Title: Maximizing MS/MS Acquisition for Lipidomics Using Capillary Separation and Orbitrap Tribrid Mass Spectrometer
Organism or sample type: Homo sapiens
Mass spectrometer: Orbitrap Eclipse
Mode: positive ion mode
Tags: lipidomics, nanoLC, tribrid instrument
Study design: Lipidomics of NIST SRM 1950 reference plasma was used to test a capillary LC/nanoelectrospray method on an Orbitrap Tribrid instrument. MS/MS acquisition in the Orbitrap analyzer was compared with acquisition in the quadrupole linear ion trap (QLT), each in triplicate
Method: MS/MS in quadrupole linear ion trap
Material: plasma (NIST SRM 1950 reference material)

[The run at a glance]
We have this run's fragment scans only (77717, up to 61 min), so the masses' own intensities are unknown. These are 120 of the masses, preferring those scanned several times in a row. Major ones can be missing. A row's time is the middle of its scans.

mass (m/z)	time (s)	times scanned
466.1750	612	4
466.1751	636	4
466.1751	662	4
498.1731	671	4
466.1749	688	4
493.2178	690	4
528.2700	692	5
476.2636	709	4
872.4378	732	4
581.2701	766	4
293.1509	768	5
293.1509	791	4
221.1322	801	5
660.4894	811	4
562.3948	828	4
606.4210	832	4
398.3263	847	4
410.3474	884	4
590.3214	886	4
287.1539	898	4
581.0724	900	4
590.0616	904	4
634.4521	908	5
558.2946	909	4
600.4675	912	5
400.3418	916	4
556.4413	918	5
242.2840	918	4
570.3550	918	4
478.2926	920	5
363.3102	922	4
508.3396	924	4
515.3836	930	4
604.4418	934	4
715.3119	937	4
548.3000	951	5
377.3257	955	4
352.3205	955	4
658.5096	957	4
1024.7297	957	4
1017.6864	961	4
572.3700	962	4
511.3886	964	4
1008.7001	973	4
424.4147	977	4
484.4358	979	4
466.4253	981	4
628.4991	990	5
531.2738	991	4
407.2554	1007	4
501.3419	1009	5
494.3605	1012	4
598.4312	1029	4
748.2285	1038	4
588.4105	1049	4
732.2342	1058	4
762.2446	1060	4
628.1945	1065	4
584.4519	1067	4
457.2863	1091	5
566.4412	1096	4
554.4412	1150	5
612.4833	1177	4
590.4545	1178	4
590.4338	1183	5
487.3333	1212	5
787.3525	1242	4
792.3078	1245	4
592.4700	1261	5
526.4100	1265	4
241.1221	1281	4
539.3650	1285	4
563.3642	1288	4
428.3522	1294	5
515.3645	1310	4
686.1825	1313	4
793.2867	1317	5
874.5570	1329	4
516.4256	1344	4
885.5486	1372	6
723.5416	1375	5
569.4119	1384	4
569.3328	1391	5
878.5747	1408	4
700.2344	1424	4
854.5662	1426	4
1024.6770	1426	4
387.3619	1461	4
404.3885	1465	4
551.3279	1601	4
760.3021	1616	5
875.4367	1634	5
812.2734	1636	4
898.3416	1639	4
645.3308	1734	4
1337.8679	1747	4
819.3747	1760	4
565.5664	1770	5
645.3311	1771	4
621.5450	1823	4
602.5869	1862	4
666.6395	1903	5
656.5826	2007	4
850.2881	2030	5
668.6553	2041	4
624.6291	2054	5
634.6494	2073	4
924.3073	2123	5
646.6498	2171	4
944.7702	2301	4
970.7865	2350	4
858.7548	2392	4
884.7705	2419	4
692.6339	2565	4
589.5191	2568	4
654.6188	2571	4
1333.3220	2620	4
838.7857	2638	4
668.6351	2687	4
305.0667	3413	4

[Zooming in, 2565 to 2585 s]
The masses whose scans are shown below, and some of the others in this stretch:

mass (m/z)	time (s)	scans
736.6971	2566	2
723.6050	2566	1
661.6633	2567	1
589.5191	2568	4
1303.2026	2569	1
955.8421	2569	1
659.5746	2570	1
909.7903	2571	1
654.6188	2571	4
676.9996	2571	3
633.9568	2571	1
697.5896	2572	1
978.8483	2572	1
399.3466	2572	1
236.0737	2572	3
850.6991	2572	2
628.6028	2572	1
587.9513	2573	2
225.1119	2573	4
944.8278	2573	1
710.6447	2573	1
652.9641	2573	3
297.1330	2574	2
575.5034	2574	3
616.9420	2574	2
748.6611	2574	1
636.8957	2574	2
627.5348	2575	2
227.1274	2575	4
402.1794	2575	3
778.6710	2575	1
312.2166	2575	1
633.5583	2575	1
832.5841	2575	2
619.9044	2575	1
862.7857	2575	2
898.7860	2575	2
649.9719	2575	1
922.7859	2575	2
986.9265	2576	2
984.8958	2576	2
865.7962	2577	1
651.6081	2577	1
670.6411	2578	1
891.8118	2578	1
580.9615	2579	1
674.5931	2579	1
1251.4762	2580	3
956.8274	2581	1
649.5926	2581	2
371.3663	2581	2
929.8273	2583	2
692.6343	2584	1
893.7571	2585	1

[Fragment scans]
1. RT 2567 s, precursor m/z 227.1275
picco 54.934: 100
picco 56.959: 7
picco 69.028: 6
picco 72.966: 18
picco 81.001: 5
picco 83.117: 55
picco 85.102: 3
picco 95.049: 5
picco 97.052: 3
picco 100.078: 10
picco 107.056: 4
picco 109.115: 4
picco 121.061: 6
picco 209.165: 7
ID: Best ion formula, uncertain: C12H19O4+. A better scan would help confirm this. Much of the strong signal is not assigned to this ion.

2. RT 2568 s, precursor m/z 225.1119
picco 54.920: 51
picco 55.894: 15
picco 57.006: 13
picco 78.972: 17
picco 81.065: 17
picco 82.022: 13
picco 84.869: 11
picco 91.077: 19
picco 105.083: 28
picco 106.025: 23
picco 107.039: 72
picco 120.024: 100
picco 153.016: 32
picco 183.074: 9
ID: The ion is C12H17O4+. A better scan would help confirm this. Much of the strong signal is not assigned to this ion.

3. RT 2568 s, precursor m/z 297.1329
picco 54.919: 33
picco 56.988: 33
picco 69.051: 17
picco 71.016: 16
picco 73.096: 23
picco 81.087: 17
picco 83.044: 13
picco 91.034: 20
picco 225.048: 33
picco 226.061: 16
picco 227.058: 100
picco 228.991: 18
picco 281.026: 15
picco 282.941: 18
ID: No confident formula. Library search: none.

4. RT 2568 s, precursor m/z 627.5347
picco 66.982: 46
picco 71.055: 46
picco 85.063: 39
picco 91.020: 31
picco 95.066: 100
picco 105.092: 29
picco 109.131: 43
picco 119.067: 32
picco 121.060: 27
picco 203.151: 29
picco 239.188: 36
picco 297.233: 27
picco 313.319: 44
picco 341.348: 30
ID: No confident formula. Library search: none.

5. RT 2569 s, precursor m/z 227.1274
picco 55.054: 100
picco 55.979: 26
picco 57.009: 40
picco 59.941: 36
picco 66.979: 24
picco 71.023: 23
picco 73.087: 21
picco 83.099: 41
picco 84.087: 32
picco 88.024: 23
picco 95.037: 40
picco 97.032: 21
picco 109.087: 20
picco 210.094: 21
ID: The ion is C12H19O4+. A better scan would help confirm this. Much of the strong signal is not assigned to this ion.

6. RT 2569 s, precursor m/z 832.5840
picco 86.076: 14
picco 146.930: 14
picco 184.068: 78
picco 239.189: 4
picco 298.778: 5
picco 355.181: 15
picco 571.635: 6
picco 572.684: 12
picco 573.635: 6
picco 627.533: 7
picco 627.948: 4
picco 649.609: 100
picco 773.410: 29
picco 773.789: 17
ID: Best ion formula, uncertain: C48H83NO8P+. Much of the strong signal is not assigned to this ion.

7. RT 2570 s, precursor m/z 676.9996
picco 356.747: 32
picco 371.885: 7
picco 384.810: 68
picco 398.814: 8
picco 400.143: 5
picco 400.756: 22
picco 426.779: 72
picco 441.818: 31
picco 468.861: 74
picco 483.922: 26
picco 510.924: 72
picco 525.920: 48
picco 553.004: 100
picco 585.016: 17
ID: Likely inorganic or metal-containing ion.

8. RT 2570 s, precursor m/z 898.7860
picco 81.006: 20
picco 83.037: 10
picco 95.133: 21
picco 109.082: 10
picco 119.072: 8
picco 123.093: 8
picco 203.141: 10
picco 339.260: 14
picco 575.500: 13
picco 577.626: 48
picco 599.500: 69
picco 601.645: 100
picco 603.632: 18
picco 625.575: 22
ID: The ion is C57H104NO6+.
Assigned peaks:
- 575.500 = C37H67O4+
- 577.626 = C40H81O+
- 599.500 = C39H67O4+
- 625.575 = C39H77O5+

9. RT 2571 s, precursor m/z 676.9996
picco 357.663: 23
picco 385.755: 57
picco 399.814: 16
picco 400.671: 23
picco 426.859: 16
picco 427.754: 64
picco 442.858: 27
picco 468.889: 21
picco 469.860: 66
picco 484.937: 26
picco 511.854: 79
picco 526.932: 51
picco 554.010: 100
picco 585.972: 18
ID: Likely inorganic or metal-containing ion.

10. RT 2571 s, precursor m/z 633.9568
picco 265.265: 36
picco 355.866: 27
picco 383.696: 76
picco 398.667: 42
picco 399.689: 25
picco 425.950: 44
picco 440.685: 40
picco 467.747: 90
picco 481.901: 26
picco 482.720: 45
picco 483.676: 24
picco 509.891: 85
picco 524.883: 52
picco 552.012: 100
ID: Likely inorganic or metal-containing ion.

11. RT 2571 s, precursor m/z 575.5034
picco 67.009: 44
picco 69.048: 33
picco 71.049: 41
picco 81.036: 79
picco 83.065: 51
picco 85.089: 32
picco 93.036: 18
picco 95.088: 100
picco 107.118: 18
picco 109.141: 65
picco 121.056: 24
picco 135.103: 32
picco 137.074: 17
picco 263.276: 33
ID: Best ion formula, uncertain: C37H67O4+.

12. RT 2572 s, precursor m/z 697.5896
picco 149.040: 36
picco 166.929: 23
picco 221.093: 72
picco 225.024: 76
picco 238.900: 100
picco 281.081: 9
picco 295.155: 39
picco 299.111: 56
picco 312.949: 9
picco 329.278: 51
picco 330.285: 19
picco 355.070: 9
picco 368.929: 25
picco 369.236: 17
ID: The ion is C47H78NaO2+. Another ion of the same compound would help confirm this. Much of the strong signal is not assigned to this ion.

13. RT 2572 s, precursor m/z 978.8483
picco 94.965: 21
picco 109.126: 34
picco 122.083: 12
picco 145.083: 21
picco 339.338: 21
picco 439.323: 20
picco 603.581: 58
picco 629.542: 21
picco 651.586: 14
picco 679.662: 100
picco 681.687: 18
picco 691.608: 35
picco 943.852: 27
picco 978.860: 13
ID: The ion is C63H112NO6+.

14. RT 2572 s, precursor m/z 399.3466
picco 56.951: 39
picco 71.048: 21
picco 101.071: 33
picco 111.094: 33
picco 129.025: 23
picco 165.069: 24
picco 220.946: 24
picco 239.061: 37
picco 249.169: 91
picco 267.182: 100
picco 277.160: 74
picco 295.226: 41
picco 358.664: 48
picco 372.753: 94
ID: Best ion formula, uncertain: C24H47O4+. Much of the strong signal is not assigned to this ion.

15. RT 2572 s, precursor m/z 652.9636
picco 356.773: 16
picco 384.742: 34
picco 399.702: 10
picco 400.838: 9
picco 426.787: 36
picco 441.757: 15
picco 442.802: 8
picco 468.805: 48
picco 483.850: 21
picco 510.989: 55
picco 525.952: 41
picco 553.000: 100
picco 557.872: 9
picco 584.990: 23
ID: Likely inorganic or metal-containing ion.

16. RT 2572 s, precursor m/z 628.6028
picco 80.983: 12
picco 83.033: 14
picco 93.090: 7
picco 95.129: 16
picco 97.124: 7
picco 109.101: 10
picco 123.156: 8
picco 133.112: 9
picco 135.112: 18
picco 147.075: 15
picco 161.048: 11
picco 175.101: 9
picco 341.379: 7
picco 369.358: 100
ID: Best ion formula, uncertain: C42H78NO2+. Likely class: Steroids and steroid derivatives.
Assigned peaks:
- 109.101 = C8H13+

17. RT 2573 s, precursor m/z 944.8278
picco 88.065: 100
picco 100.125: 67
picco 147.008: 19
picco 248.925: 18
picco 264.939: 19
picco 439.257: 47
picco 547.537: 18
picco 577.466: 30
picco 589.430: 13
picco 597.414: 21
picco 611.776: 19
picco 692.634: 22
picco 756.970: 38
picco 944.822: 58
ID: Best ion formula, uncertain: C59H110NO7+. Another ion of the same compound would help confirm this.

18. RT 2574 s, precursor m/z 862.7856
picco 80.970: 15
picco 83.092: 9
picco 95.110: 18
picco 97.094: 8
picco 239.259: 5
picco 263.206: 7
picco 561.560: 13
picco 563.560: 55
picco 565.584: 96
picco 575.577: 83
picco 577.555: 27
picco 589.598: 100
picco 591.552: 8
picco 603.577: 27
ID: Best ion formula, uncertain: C54H104NO6+.

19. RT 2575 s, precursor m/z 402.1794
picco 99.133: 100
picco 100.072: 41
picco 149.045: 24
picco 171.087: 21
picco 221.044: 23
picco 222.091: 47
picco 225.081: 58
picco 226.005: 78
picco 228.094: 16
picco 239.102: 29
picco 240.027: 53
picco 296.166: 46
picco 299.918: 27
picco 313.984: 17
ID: No confident formula. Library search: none.

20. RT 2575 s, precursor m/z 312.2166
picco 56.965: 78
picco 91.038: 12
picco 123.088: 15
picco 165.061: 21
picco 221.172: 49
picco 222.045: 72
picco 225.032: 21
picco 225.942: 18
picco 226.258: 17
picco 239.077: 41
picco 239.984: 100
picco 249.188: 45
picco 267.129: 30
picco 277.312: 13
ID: No confident formula. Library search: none.

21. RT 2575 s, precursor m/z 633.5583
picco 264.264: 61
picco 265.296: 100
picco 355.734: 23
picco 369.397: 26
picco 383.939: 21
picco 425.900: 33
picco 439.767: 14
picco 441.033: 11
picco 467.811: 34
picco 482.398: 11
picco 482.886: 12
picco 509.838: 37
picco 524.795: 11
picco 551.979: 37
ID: Best ion formula, uncertain: C42H74NaO2+. Another ion of the same compound would help confirm this. Much of the strong signal is not assigned to this ion.

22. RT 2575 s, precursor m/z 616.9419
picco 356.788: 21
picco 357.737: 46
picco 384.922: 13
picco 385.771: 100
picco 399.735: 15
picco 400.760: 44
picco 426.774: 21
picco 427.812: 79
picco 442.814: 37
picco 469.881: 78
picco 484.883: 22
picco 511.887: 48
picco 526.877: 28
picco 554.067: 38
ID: Likely inorganic or metal-containing ion.

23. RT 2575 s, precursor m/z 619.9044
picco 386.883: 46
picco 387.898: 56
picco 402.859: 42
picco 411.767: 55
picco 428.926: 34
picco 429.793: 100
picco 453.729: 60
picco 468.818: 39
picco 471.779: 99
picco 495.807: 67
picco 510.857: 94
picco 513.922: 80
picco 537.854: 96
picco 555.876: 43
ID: Likely inorganic or metal-containing ion.

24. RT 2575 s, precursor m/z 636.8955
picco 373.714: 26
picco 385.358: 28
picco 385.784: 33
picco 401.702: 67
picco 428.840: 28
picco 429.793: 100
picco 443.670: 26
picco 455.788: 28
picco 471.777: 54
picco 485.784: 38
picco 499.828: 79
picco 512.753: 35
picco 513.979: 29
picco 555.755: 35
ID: Likely inorganic or metal-containing ion.

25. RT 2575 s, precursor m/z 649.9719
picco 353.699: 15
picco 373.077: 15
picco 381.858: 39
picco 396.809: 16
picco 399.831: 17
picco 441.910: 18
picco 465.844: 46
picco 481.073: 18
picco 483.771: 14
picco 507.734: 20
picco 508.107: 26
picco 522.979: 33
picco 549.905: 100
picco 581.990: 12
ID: Likely inorganic or metal-containing ion.

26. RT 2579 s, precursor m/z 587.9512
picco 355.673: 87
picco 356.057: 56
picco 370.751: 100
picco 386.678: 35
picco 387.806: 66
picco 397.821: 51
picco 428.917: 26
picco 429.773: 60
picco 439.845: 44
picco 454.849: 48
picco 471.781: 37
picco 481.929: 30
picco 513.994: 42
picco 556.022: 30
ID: Likely inorganic or metal-containing ion.

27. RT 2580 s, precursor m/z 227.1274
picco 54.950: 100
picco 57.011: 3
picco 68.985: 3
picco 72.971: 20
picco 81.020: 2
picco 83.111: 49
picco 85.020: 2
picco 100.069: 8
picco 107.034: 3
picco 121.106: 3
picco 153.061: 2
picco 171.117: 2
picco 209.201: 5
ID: Best ion formula, uncertain: C12H19O4+. A better scan would help confirm this. Much of the strong signal is not assigned to this ion.

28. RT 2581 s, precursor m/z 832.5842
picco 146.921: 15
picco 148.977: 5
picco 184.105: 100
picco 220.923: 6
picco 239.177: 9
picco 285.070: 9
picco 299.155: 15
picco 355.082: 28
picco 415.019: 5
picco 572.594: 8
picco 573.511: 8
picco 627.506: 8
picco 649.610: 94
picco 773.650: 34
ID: Best ion formula, uncertain: C48H83NO8P+. A better scan would help confirm this.

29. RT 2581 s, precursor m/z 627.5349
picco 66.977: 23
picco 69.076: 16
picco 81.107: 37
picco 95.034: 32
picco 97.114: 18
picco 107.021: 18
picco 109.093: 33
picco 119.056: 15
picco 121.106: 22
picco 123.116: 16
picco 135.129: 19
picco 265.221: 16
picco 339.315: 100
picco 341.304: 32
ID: No confident formula. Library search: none.

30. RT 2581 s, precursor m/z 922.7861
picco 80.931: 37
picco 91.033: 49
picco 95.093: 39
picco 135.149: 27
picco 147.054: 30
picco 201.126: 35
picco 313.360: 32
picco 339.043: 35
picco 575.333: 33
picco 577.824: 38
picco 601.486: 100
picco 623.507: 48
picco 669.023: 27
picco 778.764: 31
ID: Best ion formula, uncertain: C59H104NO6+.

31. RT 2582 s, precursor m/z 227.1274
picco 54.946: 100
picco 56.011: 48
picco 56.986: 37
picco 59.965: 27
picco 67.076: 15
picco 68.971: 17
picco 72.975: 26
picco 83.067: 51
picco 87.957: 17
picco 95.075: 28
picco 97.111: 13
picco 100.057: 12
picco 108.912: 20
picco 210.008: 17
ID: Best ion formula, uncertain: C12H19O4+. A better scan would help confirm this. Much of the strong signal is not assigned to this ion.

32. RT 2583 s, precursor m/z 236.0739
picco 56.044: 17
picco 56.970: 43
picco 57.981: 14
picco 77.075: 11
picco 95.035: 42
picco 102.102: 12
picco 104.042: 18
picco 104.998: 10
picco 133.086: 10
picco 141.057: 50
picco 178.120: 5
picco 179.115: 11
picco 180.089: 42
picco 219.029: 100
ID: No confident formula. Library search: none.

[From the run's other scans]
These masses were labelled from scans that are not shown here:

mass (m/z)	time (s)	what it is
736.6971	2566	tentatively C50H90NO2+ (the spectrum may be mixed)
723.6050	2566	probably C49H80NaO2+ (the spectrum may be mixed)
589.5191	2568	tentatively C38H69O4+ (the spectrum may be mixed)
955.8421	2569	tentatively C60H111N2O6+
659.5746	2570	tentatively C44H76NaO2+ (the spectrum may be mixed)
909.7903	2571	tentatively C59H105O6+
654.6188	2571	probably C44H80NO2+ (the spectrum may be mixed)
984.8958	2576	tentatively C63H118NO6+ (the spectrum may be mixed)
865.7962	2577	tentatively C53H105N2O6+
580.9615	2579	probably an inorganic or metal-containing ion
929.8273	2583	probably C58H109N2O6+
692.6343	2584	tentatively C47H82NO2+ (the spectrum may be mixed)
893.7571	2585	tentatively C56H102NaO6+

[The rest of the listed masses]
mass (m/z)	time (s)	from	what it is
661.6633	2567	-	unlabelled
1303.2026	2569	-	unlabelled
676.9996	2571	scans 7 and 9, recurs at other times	probably an inorganic or metal-containing ion (perhaps background, or a peak's tail)
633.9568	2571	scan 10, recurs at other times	probably an inorganic or metal-containing ion (perhaps background, or a peak's tail)
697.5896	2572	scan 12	probably C47H78NaO2+ (the spectrum may be mixed)
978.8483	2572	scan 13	probably C63H112NO6+
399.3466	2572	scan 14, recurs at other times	tentatively C24H47O4+ (the spectrum may be mixed) (perhaps background, or a peak's tail)
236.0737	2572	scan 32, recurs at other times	unlabelled (perhaps background, or a peak's tail)
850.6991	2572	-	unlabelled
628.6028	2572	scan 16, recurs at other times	tentatively C42H78NO2+ (perhaps background, or a peak's tail)
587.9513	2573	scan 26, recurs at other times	probably an inorganic or metal-containing ion (perhaps background, or a peak's tail)
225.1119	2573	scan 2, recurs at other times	probably C12H17O4+ (the spectrum may be mixed) (perhaps background, or a peak's tail)
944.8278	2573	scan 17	tentatively C59H110NO7+
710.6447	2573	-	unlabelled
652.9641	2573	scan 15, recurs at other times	probably an inorganic or metal-containing ion (perhaps background, or a peak's tail)
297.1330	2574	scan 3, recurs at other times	unlabelled (perhaps background, or a peak's tail)
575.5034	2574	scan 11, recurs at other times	tentatively C37H67O4+ (perhaps background, or a peak's tail)
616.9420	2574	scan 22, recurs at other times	probably an inorganic or metal-containing ion (perhaps background, or a peak's tail)
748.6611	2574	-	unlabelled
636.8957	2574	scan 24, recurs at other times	probably an inorganic or metal-containing ion (perhaps background, or a peak's tail)
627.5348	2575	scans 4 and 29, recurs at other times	unlabelled (perhaps background, or a peak's tail)
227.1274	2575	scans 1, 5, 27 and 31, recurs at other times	tentatively C12H19O4+ (the spectrum may be mixed) (perhaps background, or a peak's tail)
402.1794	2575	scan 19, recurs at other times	unlabelled (perhaps background, or a peak's tail)
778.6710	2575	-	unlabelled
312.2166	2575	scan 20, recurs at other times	unlabelled (perhaps background, or a peak's tail)
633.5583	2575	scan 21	tentatively C42H74NaO2+ (the spectrum may be mixed)
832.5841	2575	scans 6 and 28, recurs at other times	tentatively C48H83NO8P+ (the spectrum may be mixed) (perhaps background, or a peak's tail)
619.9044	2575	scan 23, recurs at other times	probably an inorganic or metal-containing ion (perhaps background, or a peak's tail)
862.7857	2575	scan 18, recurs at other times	tentatively C54H104NO6+ (perhaps background, or a peak's tail)
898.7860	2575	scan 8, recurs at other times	C57H104NO6+ (perhaps background, or a peak's tail)
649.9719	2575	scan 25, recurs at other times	probably an inorganic or metal-containing ion (perhaps background, or a peak's tail)
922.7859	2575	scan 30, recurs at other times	tentatively C59H104NO6+ (perhaps background, or a peak's tail)
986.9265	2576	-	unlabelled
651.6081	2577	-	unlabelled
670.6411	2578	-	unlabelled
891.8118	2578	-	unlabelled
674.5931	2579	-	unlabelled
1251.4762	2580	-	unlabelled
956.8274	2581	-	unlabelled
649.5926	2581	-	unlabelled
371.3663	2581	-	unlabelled